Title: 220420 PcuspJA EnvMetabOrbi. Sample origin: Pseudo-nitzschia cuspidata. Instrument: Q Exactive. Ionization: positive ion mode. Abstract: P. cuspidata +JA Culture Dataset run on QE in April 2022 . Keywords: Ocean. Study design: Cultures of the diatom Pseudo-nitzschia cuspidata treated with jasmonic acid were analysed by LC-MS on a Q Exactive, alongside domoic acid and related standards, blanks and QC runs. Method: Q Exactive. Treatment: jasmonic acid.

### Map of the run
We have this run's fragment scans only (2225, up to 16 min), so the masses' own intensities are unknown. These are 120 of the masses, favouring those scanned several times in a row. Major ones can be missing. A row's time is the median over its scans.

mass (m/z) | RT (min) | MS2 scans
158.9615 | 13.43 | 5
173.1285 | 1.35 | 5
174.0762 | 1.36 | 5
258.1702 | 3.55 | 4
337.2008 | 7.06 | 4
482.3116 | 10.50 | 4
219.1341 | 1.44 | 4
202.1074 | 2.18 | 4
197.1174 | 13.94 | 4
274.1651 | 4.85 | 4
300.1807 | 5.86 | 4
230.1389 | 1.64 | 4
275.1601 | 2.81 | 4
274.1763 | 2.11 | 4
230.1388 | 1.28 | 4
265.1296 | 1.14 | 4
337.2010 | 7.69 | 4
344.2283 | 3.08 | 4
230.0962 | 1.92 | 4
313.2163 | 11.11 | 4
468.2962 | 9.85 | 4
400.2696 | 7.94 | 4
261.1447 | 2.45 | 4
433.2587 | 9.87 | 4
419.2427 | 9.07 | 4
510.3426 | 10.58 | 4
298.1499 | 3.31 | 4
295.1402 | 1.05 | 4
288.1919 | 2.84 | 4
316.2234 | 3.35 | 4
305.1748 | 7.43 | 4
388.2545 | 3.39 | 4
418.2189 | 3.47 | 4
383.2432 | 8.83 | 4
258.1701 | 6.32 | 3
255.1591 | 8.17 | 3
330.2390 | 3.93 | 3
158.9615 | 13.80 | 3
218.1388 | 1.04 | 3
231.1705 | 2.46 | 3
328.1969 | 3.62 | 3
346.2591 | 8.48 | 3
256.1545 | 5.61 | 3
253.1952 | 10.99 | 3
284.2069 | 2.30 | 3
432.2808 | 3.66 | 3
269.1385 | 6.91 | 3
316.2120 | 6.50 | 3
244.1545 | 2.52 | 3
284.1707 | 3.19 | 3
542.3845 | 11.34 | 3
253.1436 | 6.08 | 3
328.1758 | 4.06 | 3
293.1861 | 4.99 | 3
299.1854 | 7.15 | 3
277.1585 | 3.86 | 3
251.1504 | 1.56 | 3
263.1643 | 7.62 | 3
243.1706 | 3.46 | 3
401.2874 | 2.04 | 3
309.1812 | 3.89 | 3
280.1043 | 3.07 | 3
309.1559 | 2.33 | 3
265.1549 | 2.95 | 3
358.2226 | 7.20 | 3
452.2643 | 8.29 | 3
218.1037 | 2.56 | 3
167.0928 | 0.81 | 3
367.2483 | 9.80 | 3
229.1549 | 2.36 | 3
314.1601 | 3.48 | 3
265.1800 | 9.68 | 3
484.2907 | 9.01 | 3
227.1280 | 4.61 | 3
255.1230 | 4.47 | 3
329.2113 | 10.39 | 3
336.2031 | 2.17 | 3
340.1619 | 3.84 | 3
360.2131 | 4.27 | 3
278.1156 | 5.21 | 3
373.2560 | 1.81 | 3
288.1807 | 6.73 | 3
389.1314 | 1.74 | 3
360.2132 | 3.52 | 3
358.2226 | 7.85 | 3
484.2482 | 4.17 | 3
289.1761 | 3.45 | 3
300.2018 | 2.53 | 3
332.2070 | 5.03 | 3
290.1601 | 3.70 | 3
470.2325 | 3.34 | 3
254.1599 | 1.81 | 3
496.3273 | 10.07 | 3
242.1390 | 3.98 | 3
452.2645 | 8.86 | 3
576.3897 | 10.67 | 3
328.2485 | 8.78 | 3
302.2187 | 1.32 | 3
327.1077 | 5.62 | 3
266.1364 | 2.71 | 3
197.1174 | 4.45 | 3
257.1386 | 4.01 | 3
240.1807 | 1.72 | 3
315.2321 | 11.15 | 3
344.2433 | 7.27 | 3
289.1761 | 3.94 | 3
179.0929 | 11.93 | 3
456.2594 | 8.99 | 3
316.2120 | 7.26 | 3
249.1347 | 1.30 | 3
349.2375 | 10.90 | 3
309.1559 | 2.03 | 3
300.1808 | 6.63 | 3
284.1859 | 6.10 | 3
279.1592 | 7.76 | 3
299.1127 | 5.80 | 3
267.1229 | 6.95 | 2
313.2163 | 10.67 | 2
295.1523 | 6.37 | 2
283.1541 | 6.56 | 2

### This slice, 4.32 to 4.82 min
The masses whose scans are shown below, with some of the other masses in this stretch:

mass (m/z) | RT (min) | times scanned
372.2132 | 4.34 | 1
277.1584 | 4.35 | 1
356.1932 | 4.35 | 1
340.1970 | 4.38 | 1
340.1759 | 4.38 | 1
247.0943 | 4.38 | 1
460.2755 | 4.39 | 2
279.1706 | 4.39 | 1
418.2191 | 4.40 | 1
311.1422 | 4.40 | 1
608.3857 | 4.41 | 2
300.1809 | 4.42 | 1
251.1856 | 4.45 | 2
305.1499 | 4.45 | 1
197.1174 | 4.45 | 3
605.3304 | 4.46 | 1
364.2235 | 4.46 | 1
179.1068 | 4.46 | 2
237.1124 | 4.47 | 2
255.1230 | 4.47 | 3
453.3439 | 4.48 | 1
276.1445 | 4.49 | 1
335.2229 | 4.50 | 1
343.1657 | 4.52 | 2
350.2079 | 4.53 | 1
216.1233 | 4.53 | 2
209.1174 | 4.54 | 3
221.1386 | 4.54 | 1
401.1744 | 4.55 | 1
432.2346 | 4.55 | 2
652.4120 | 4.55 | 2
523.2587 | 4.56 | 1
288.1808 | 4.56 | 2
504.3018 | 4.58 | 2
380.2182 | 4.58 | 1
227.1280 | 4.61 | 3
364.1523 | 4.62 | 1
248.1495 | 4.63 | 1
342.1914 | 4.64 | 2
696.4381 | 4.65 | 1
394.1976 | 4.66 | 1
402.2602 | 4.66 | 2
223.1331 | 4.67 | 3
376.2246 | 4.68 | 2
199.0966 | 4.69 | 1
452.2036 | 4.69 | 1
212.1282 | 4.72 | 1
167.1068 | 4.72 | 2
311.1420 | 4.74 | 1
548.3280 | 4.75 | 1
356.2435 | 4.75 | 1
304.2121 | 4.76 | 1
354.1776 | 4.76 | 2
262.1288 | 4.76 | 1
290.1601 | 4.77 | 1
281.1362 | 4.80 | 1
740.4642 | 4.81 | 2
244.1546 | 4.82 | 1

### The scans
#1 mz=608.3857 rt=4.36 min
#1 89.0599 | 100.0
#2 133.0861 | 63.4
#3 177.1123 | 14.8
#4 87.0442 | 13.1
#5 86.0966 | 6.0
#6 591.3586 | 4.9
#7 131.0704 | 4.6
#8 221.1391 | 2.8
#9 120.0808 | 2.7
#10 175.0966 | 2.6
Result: The ion is C26H58NO14+. (p = 0.99). Class: Organooxygen compounds.
Peaks: 87.0442 = C4H7O2+; 89.0599 = C4H9O2+; 131.0704 = C6H11O3+; 177.1123 = C8H17O4+; 591.3586 = C26H55O14+ loss of NH3

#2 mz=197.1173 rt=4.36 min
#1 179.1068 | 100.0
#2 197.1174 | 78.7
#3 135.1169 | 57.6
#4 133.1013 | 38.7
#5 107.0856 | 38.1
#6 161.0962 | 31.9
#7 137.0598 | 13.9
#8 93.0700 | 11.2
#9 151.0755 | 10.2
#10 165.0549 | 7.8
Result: [M+H]+ of Loliolide (C11H16O3); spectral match. CC1(C)CC(O)CC2(C)OC(=O)C=C12.
Peaks: 93.0700 = C7H9+; 107.0856 = C8H11+ loss of C3H6O3; 135.1169 = C10H15+ loss of CH2O3; 137.0598 = C8H9O2+ loss of C3H8O; 151.0755 = C9H11O2+ loss of C2H6O; 161.0962 = C11H13O+ loss of 2 H2O; 179.1068 = C11H15O2+ loss of H2O; 197.1174 = precursor

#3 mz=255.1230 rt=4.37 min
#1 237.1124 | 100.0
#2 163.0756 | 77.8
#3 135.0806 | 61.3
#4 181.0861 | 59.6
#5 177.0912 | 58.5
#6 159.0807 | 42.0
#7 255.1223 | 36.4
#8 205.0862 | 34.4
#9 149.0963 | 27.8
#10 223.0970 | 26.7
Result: The ion is C13H19O5+. (p = 1.00).
Peaks: 135.0806 = C9H11O+; 149.0963 = C10H13O+; 159.0807 = C11H11O+; 163.0756 = C10H11O2+ loss of C3H8O3; 177.0912 = C11H13O2+ loss of C2H6O3; 181.0861 = C10H13O3+ loss of C3H6O2; 205.0862 = C12H13O3+; 223.0970 = C12H15O4+ loss of CH4O; 237.1124 = C13H17O4+ loss of H2O; 255.1223 = precursor

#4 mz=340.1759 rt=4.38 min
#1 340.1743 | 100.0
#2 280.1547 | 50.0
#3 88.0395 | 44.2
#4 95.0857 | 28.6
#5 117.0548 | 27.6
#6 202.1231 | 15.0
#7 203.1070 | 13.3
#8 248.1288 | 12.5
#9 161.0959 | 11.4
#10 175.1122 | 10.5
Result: The ion is C17H26NO6+. (p = 0.99). Class: Carboxylic acids and derivatives.
Peaks: 88.0395 = C3H6NO2+; 95.0857 = C7H11+; 117.0548 = C5H9O3+; 161.0959 = C11H13O+; 175.1122 = C12H15O+; 202.1231 = C13H16NO+; 203.1070 = C13H15O2+; 248.1288 = C14H18NO3+ loss of C3H8O3; 280.1547 = C15H22NO4+ loss of C2H4O2; 340.1743 = precursor

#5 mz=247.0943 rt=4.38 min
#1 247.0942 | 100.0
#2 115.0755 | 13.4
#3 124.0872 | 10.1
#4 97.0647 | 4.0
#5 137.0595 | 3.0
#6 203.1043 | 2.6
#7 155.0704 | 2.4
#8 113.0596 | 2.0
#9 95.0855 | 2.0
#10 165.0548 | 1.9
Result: Likely formula C12H16O4 ([M+Na]+, ion C12H16NaO4+). This ion alone may not settle the call. (p = 0.83).
Peaks: 95.0855 = C7H11+; 97.0647 = C6H9O+; 113.0596 = C6H9O2+; 115.0755 = C6H11O2+; 137.0595 = C8H9O2+; 155.0704 = C8H11O3+ loss of C4H5NaO; 165.0548 = C9H9O3+ loss of C3H7NaO; 203.1043 = C11H16NaO2+ loss of CO2; 247.0942 = precursor

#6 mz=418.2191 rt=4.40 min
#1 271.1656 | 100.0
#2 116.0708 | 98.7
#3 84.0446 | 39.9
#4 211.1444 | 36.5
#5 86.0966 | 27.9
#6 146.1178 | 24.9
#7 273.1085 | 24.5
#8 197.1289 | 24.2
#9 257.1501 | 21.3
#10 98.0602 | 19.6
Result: Likely formula C18H31N3O8 ([M+H]+, ion C18H32N3O8+). (p = 0.99).
Peaks: 84.0446 = C4H6NO+; 86.0966 = C5H12N+; 98.0602 = C5H8NO+; 116.0708 = C5H10NO2+; 146.1178 = C7H16NO2+; 197.1289 = C10H17N2O2+; 211.1444 = C11H19N2O2+; 257.1501 = C12H21N2O4+; 271.1656 = C13H23N2O4+; 273.1085 = C11H17N2O6+

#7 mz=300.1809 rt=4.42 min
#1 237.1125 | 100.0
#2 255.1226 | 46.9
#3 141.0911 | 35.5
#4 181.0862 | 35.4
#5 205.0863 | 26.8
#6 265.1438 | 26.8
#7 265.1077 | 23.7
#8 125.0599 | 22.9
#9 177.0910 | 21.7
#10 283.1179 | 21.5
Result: Tentative composition C15H26NO5+. (p = 0.81).
Peaks: 125.0599 = C7H9O2+; 141.0911 = C8H13O2+; 181.0862 = C10H13O3+; 205.0863 = C12H13O3+; 237.1125 = C13H17O4+; 255.1226 = C13H19O5+ loss of C2H7N; 265.1438 = C15H21O4+ loss of H2O + NH3

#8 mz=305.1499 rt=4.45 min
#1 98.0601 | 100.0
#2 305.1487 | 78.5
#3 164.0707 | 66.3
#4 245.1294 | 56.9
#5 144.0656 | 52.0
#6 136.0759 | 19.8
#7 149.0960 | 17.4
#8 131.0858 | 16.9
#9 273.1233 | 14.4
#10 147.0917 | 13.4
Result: The ion is C16H21N2O4+. (p = 0.99).
Peaks: 98.0601 = C5H8NO+; 136.0759 = C8H10NO+; 144.0656 = C6H10NO3+; 147.0917 = C9H11N2+; 149.0960 = C10H13O+; 164.0707 = C9H10NO2+; 245.1294 = C14H17N2O2+ loss of C2H4O2; 273.1233 = C15H17N2O3+ loss of CH4O; 305.1487 = precursor

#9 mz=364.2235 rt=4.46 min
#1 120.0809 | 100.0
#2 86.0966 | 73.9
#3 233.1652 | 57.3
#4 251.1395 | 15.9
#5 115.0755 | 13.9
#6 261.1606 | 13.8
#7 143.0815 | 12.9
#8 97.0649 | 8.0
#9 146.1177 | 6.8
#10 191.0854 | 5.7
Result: Likely formula C19H29N3O4 ([M+H]+, ion C19H30N3O4+). (p = 0.94).
Peaks: 86.0966 = C5H12N+; 97.0649 = C6H9O+; 115.0755 = C6H11O2+; 120.0809 = C8H10N+; 143.0815 = C6H11N2O2+; 146.1177 = C7H16NO2+; 191.0854 = C15H11+; 233.1652 = C14H21N2O+; 251.1395 = C13H19N2O3+; 261.1606 = C15H21N2O2+

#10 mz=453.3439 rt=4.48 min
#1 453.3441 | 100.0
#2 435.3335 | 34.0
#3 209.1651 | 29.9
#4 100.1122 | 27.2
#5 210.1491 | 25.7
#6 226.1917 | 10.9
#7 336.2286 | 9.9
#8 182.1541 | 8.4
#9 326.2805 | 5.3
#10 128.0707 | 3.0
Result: The ion is C24H45N4O4+. (p = 1.00). Class: Lactams.
Peaks: 100.1122 = C6H14N+; 128.0707 = C6H10NO2+; 182.1541 = C11H20NO+; 209.1651 = C12H21N2O+; 210.1491 = C12H20NO2+; 226.1917 = C12H24N3O+; 326.2805 = C18H36N3O2+; 336.2286 = C18H30N3O3+; 435.3335 = C24H43N4O3+ loss of H2O; 453.3441 = precursor

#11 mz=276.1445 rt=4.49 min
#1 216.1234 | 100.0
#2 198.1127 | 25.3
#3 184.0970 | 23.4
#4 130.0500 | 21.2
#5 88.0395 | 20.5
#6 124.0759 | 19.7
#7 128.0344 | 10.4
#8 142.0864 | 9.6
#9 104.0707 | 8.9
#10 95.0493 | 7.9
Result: The ion is C12H22NO6+. (p = 1.00). Class: Carboxylic acids and derivatives.
Peaks: 88.0395 = C3H6NO2+; 95.0493 = C6H7O+; 104.0707 = C4H10NO2+; 124.0759 = C7H10NO+; 128.0344 = C5H6NO3+; 130.0500 = C5H8NO3+; 142.0864 = C7H12NO2+; 184.0970 = C9H14NO3+ loss of C3H8O3; 198.1127 = C10H16NO3+ loss of C2H6O3; 216.1234 = C10H18NO4+ loss of C2H4O2

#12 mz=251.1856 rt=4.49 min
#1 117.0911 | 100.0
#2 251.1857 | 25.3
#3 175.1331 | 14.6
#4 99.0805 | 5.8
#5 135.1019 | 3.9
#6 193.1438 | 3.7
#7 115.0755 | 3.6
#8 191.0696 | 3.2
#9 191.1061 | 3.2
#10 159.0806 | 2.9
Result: Likely formula C12H26O5 ([M+H]+, ion C12H27O5+). (p = 0.99). Class: Organooxygen compounds.
Peaks: 99.0805 = C6H11O+; 117.0911 = C6H13O2+; 175.1331 = C9H19O3+ loss of C3H8O2; 251.1857 = precursor

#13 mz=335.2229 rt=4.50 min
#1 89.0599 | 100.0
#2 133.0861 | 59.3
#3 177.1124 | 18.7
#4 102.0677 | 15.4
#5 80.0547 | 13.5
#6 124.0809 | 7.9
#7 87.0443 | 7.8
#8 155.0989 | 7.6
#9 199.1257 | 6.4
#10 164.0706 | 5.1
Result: Likely formula C20H30O4 ([M+H]+, ion C20H31O4+). (p = 0.78).
Possible structures for C20H30O4 [M+H]+ (probability): Prostaglandin J2, CCCCCC(O)C=CC1C(=O)C=CC1CC=CCCCC(=O)O, p=0.28; other, p=0.72
Peaks: 87.0443 = C4H7O2+

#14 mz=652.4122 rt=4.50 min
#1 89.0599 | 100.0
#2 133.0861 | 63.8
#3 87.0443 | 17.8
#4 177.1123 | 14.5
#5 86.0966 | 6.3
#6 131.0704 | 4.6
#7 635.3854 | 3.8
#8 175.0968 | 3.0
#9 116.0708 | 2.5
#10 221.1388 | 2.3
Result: Tentative composition C28H62NO15+. (p = 0.90). Class: Organooxygen compounds.
Peaks: 87.0443 = C4H7O2+; 89.0599 = C4H9O2+; 131.0704 = C6H11O3+; 177.1123 = C8H17O4+

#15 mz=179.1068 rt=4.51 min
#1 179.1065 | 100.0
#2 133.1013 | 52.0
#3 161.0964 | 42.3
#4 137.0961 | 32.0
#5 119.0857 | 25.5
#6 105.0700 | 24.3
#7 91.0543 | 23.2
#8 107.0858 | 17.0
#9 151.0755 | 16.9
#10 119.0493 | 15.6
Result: Comes out with scan 2, and together they fit one molecule, C11H16O3, as [M+H]+ there and [M+H-H2O]+ here. So this ion is probably C11H15O2+.
Peaks: 91.0543 = C7H7+ loss of C4H8O2; 105.0700 = C8H9+ loss of C3H6O2; 107.0858 = C8H11+ loss of C3H4O2; 119.0493 = C8H7O+ loss of C3H8O; 119.0857 = C9H11+ loss of C2H4O2; 137.0961 = C9H13O+ loss of C2H2O; 151.0755 = C9H11O2+ loss of C2H4; 161.0964 = C11H13O+ loss of H2O; 179.1065 = precursor

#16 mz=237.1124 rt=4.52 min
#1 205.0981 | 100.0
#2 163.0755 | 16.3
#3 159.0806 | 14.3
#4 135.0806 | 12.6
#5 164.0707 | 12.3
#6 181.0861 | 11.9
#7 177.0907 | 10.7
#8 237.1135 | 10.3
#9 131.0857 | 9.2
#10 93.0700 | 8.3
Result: The ion is C13H17O4+. Some main peaks are unassigned, so the spectrum may be mixed.

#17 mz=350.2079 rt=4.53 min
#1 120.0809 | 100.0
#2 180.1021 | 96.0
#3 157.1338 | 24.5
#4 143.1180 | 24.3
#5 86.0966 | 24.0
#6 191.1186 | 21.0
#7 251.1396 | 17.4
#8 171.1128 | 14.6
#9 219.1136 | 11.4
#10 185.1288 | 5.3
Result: Likely formula C18H27N3O4 ([M+H]+, ion C18H28N3O4+). (p = 0.98).
Peaks: 86.0966 = C5H12N+; 120.0809 = C8H10N+; 143.1180 = C7H15N2O+; 157.1338 = C8H17N2O+; 171.1128 = C8H15N2O2+; 180.1021 = C10H14NO2+; 185.1288 = C9H17N2O2+; 191.1186 = C11H15N2O+; 219.1136 = C12H15N2O2+; 251.1396 = C13H19N2O3+ loss of C5H9NO

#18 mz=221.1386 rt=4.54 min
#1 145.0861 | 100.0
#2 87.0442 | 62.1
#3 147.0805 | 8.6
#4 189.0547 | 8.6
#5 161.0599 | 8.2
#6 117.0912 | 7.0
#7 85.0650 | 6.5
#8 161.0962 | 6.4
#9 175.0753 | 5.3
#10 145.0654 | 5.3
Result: Likely formula C10H20O5 ([M+H]+, ion C10H21O5+). (p = 0.95).
Peaks: 85.0650 = C5H9O+; 87.0442 = C4H7O2+; 117.0912 = C6H13O2+; 145.0861 = C7H13O3+ loss of C3H8O2

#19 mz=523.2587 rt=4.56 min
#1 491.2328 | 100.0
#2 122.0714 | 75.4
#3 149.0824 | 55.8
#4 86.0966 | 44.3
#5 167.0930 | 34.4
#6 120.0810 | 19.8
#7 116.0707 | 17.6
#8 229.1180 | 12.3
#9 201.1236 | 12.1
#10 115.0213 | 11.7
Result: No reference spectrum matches. Ranked ion formulas (unconfirmed): C25H39N4O6S+, score 0.32. Losses from the precursor: CH4O to 491.2328. Fragments with one fitting formula: 167.0930 C7H11N4O+, 149.0824 C7H9N4+, 122.0714 C6H8N3+, 120.0810 C8H10N+, 116.0707 C5H10NO2+, 86.0966 C5H12N+. Possible markers: 120.0810 (phenylalanine immonium), 86.0966 (leucine or isoleucine immonium).

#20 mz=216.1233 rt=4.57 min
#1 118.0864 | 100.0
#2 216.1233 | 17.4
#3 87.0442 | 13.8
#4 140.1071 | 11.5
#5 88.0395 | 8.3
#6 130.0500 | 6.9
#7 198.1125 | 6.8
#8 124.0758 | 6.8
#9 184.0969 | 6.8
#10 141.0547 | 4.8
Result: Likely formula C10H17NO4 ([M+H]+, ion C10H18NO4+). (p = 0.95).
Peaks: 87.0442 = C4H7O2+; 88.0395 = C3H6NO2+; 118.0864 = C5H12NO2+ loss of C5H6O2; 124.0758 = C7H10NO+ loss of C3H8O3; 130.0500 = C5H8NO3+ loss of C5H10O; 140.1071 = C8H14NO+ loss of C2H4O3; 141.0547 = C7H9O3+ loss of C3H9NO; 184.0969 = C9H14NO3+ loss of CH4O; 198.1125 = C10H16NO3+ loss of H2O; 216.1233 = precursor

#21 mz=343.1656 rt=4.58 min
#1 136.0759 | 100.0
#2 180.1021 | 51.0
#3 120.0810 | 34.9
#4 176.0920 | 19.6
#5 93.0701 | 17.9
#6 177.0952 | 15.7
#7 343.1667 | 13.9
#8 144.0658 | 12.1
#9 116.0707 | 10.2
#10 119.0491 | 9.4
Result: Likely formula C19H22N2O4 ([M+H]+, ion C19H23N2O4+). (p = 0.99). Class: Carboxylic acids and derivatives.
Possible structures for C19H22N2O4 [M+H]+ (probability): COC(=O)C(Cc1ccccc1)NC(=O)C(N)Cc1ccc(O)cc1 (in silico), p=0.22; other, p=0.78
Peaks: 93.0701 = C7H9+; 116.0707 = C5H10NO2+; 119.0491 = C8H7O+; 120.0810 = C8H10N+; 136.0759 = C8H10NO+; 144.0658 = C6H10NO3+; 176.0920 = C7H14NO4+; 180.1021 = C10H14NO2+; 343.1667 = precursor

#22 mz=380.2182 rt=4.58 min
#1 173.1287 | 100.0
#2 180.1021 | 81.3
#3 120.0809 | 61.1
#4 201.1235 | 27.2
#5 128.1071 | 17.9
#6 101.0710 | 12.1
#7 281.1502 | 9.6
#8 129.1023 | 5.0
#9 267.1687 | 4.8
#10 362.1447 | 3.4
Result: Likely formula C19H29N3O5 ([M+H]+, ion C19H30N3O5+). (p = 0.98). Class: Polypeptides.
Peaks: 101.0710 = C4H9N2O+; 120.0809 = C8H10N+; 128.1071 = C7H14NO+; 129.1023 = C6H13N2O+; 173.1287 = C8H17N2O2+; 180.1021 = C10H14NO2+; 201.1235 = C9H17N2O3+; 281.1502 = C14H21N2O4+ loss of C5H9NO

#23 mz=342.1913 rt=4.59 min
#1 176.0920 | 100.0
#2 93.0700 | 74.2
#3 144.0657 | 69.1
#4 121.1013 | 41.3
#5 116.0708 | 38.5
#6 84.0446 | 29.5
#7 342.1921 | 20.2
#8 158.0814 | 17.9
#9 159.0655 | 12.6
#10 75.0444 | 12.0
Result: Likely formula C17H27NO6 ([M+H]+, ion C17H28NO6+). (p = 0.81). Class: Carboxylic acids and derivatives.
Peaks: 75.0444 = C3H7O2+; 84.0446 = C4H6NO+; 93.0700 = C7H9+; 116.0708 = C5H10NO2+; 144.0657 = C6H10NO3+; 158.0814 = C7H12NO3+; 159.0655 = C7H11O4+; 176.0920 = C7H14NO4+; 342.1921 = precursor

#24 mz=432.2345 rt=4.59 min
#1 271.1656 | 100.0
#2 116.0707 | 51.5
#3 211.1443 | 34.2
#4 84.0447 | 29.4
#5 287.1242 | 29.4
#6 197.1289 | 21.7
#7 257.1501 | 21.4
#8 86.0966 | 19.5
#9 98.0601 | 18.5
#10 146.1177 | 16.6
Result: Likely formula C19H33N3O8 ([M+H]+, ion C19H34N3O8+). (p = 0.99). Class: Polypeptides.
Peaks: 84.0447 = C4H6NO+; 86.0966 = C5H12N+; 98.0601 = C5H8NO+; 116.0707 = C5H10NO2+; 146.1177 = C7H16NO2+; 197.1289 = C10H17N2O2+; 211.1443 = C11H19N2O2+; 257.1501 = C12H21N2O4+; 271.1656 = C13H23N2O4+; 287.1242 = C12H19N2O6+

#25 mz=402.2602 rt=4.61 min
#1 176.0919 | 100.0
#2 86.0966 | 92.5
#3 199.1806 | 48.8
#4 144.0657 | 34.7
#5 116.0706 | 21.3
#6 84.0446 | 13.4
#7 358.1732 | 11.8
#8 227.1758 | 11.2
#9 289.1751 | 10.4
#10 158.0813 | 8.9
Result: Likely formula C19H35N3O6 ([M+H]+, ion C19H36N3O6+). (p = 0.96). Class: Polypeptides.
Peaks: 84.0446 = C4H6NO+; 86.0966 = C5H12N+; 116.0706 = C5H10NO2+; 144.0657 = C6H10NO3+; 158.0813 = C7H12NO3+; 176.0919 = C7H14NO4+; 199.1806 = C11H23N2O+; 227.1758 = C12H23N2O2+

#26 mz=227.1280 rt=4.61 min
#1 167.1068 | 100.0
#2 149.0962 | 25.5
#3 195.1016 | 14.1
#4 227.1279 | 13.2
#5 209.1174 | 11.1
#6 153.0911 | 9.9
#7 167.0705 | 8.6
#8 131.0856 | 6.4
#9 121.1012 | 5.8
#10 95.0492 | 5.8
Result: Likely formula C12H18O4 ([M+H]+, ion C12H19O4+). (p = 0.94).
Peaks: 95.0492 = C6H7O+; 149.0962 = C10H13O+ loss of C2H6O3; 153.0911 = C9H13O2+ loss of C3H6O2; 167.0705 = C9H11O3+ loss of C3H8O; 167.1068 = C10H15O2+ loss of C2H4O2; 195.1016 = C11H15O3+ loss of CH4O; 209.1174 = C12H17O3+ loss of H2O; 227.1279 = precursor

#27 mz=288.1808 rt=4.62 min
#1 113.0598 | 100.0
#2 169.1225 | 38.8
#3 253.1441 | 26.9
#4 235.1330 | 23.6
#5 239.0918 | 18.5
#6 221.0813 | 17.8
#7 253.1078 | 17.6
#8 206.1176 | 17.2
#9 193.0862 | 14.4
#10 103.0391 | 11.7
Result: Likely formula C14H22O5 ([M+NH4]+, ion C14H26NO5+). (p = 0.94).
Peaks: 103.0391 = C4H7O3+; 113.0598 = C6H9O2+; 169.1225 = C10H17O2+; 193.0862 = C11H13O3+; 206.1176 = C12H16NO2+; 235.1330 = C14H19O3+ loss of 2 H2O + NH3; 253.1441 = C14H21O4+ loss of H2O + NH3

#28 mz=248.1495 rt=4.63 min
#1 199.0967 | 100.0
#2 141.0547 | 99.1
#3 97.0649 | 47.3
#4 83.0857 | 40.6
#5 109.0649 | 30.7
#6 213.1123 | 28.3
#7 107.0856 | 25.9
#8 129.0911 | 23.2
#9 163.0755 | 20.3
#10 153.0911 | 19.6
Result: Likely formula C11H18O5 ([M+NH4]+, ion C11H22NO5+). (p = 0.97).
Peaks: 83.0857 = C6H11+; 97.0649 = C6H9O+; 107.0856 = C8H11+; 109.0649 = C7H9O+; 129.0911 = C7H13O2+; 153.0911 = C9H13O2+; 163.0755 = C10H11O2+; 199.0967 = C10H15O4+; 213.1123 = C11H17O4+ loss of H2O + NH3

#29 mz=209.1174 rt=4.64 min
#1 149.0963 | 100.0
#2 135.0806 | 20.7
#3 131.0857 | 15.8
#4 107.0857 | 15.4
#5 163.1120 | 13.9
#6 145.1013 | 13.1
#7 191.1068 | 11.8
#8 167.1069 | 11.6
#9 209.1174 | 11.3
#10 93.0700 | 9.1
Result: Tentatively 12-hydroxyjasmonic acid, O=C(O)CC1CCC(=O)C1CC=CCCO or a related isomer (C12H18O4, [M+H-H2O]+). (p = 0.63).
Possible structures for C12H18O4 [M+H-H2O]+ (probability): 12-hydroxyjasmonic acid, O=C(O)CC1CCC(=O)C1CC=CCCO, p=0.11; 4'-hydroxyjasmonic acid, CC(O)C=CCC1C(=O)CCC1CC(=O)O, p=0.06; other, p=0.83
Peaks: 93.0700 = C7H9+; 107.0857 = C8H11+; 135.0806 = C9H11O+ loss of C3H6O2; 145.1013 = C11H13+ loss of CH2O2 + H2O; 149.0963 = C10H13O+ loss of C2H4O2; 163.1120 = C11H15O+ loss of CH2O2; 167.1069 = C10H15O2+ loss of C2H2O; 191.1068 = C12H15O2+ loss of H2O; 209.1174 = precursor

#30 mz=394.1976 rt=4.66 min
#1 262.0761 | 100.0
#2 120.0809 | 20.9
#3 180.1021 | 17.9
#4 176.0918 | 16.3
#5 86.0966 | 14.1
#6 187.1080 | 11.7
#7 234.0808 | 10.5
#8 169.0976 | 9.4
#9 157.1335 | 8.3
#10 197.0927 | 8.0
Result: The ion is C19H28N3O6+. A better scan would help confirm this.

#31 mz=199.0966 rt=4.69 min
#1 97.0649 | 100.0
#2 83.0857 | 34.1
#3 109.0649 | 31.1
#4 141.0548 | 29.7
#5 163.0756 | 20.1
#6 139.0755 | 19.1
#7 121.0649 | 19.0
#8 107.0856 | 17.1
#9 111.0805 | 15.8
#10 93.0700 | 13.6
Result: The ion is C10H15O4+. (p = 1.00).
Peaks: 83.0857 = C6H11+; 93.0700 = C7H9+; 97.0649 = C6H9O+; 107.0856 = C8H11+ loss of C2H4O4; 109.0649 = C7H9O+ loss of C3H6O3; 111.0805 = C7H11O+ loss of C3H4O3; 121.0649 = C8H9O+ loss of C2H6O3; 139.0755 = C8H11O2+ loss of C2H4O2; 141.0548 = C7H9O3+ loss of C3H6O; 163.0756 = C10H11O2+ loss of 2 H2O

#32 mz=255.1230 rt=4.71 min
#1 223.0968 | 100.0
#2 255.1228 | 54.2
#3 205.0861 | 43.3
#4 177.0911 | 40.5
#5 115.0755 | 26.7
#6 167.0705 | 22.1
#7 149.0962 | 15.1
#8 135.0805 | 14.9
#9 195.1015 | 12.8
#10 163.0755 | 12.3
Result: The ion is C13H19O5+. (p = 1.00).
Peaks: 115.0755 = C6H11O2+; 135.0805 = C9H11O+; 149.0962 = C10H13O+; 163.0755 = C10H11O2+ loss of C3H8O3; 167.0705 = C9H11O3+ loss of C4H8O2; 177.0911 = C11H13O2+ loss of C2H6O3; 195.1015 = C11H15O3+ loss of C2H4O2; 205.0861 = C12H13O3+; 223.0968 = C12H15O4+ loss of CH4O; 255.1228 = precursor

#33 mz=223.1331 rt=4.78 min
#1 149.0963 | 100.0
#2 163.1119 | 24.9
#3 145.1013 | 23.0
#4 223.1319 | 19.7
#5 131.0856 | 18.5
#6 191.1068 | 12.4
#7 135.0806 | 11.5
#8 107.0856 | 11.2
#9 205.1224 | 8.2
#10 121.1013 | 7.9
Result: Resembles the [M+H]+ spectrum of Methyl jasmonate (CCC=CCC1C(=O)CCC1CC(=O)OC, m/z 225.1485); the precursor differs by -H2. Ion C13H19O3+, neutral C13H18O3. Reads as two fewer hydrogens (one more ring or double bond). Treat the relationship as a lead only.
Peaks: 107.0856 = C8H11+; 145.1013 = C11H13+ loss of C2H6O3; 149.0963 = C10H13O+ loss of C3H6O2; 163.1119 = C11H15O+ loss of C2H4O2; 191.1068 = C12H15O2+ loss of CH4O; 205.1224 = C13H17O2+ loss of H2O; 223.1319 = precursor

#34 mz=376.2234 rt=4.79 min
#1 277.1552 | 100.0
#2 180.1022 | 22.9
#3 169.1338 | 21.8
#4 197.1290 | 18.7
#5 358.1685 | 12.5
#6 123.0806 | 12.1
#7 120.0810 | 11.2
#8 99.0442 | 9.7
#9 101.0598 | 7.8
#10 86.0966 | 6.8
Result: Likely formula C20H29N3O4 ([M+H]+, ion C20H30N3O4+). (p = 0.98).
Possible structures for C20H29N3O4 [M+H]+ (probability): COC(=O)C(Cc1ccccc1)NC(=O)C1CCCN1C(=O)C(N)C(C)C (in silico), p=0.10; other, p=0.90
Peaks: 86.0966 = C5H12N+; 99.0442 = C5H7O2+; 101.0598 = C5H9O2+; 120.0810 = C8H10N+; 169.1338 = C9H17N2O+; 180.1022 = C10H14NO2+; 197.1290 = C10H17N2O2+; 277.1552 = C15H21N2O3+ loss of C5H9NO

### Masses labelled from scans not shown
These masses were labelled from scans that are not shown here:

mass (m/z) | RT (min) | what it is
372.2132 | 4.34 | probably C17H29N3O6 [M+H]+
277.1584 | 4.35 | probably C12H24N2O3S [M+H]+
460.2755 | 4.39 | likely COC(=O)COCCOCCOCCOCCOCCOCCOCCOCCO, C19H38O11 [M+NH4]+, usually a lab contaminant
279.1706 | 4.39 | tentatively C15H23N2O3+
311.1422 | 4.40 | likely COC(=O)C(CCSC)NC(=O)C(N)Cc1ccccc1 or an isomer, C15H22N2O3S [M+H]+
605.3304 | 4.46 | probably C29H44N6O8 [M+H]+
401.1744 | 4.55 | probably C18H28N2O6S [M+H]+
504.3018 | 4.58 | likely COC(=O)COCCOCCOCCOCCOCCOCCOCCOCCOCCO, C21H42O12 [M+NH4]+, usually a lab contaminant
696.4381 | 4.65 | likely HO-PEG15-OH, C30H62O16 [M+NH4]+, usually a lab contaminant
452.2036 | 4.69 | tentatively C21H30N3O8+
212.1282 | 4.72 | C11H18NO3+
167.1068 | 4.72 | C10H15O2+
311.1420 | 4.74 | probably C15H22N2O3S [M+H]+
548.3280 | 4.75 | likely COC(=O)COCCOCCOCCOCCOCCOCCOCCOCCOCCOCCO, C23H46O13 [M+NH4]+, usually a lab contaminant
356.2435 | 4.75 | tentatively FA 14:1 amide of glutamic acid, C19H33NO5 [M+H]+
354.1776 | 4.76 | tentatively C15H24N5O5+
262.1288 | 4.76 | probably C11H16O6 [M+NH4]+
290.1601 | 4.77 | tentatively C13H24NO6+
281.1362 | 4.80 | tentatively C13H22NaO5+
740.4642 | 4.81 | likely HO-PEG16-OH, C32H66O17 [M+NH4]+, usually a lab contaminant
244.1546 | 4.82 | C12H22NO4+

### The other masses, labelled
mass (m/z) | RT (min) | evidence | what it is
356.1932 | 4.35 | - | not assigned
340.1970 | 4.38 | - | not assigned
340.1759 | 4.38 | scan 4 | C17H26NO6+
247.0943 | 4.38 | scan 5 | probably C12H16O4 [M+Na]+
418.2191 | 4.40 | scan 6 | probably C18H31N3O8 [M+H]+
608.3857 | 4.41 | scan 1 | C26H58NO14+, in a PEG-type series, so probably a contaminant
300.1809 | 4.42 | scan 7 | tentatively C15H26NO5+
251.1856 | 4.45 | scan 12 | probably C12H26O5 [M+H]+
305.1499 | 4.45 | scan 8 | C16H21N2O4+
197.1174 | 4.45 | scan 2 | putatively Loliolide, C11H16O3 [M+H]+
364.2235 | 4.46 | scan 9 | probably C19H29N3O4 [M+H]+
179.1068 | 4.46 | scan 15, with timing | probably [M+H-H2O]+ of the molecule that gives 197.1174 (putatively Loliolide)
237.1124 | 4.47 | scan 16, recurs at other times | probably C13H17O4+ (the spectrum may be mixed) (perhaps background, or a peak's tail)
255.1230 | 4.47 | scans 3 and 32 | C13H19O5+
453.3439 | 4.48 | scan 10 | C24H45N4O4+
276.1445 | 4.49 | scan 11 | C12H22NO6+
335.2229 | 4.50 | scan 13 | probably C20H30O4 [M+H]+
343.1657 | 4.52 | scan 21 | probably C19H22N2O4 [M+H]+
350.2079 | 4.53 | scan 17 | probably C18H27N3O4 [M+H]+
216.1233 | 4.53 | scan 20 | probably C10H17NO4 [M+H]+
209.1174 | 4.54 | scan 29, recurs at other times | tentatively 12-hydroxyjasmonic acid or an isomer, C12H18O4 [M+H-H2O]+ (perhaps background, or a peak's tail)
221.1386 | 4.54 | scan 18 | probably C10H20O5 [M+H]+
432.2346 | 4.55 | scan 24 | probably C19H33N3O8 [M+H]+
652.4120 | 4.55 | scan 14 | tentatively C28H62NO15+, in a PEG-type series, so probably a contaminant
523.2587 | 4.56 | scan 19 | not assigned
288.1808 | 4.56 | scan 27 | probably C14H22O5 [M+NH4]+
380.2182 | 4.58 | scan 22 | probably C19H29N3O5 [M+H]+
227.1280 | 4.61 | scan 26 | probably C12H18O4 [M+H]+
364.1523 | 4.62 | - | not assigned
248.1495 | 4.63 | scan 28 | probably C11H18O5 [M+NH4]+
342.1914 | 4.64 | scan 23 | probably C17H27NO6 [M+H]+
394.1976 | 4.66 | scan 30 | probably C19H28N3O6+
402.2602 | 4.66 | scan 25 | probably C19H35N3O6 [M+H]+
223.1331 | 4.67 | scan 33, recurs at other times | probably C13H18O3 [M+H]+ (perhaps background, or a peak's tail)
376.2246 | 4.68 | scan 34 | probably C20H29N3O4 [M+H]+
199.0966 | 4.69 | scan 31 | C10H15O4+
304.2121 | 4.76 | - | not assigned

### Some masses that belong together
- At 4.45 min, 2 masses probably come from one molecule, putatively Loliolide (C11H16O3): 197.1174 [M+H]+ and 179.1068 [M+H-H2O]+.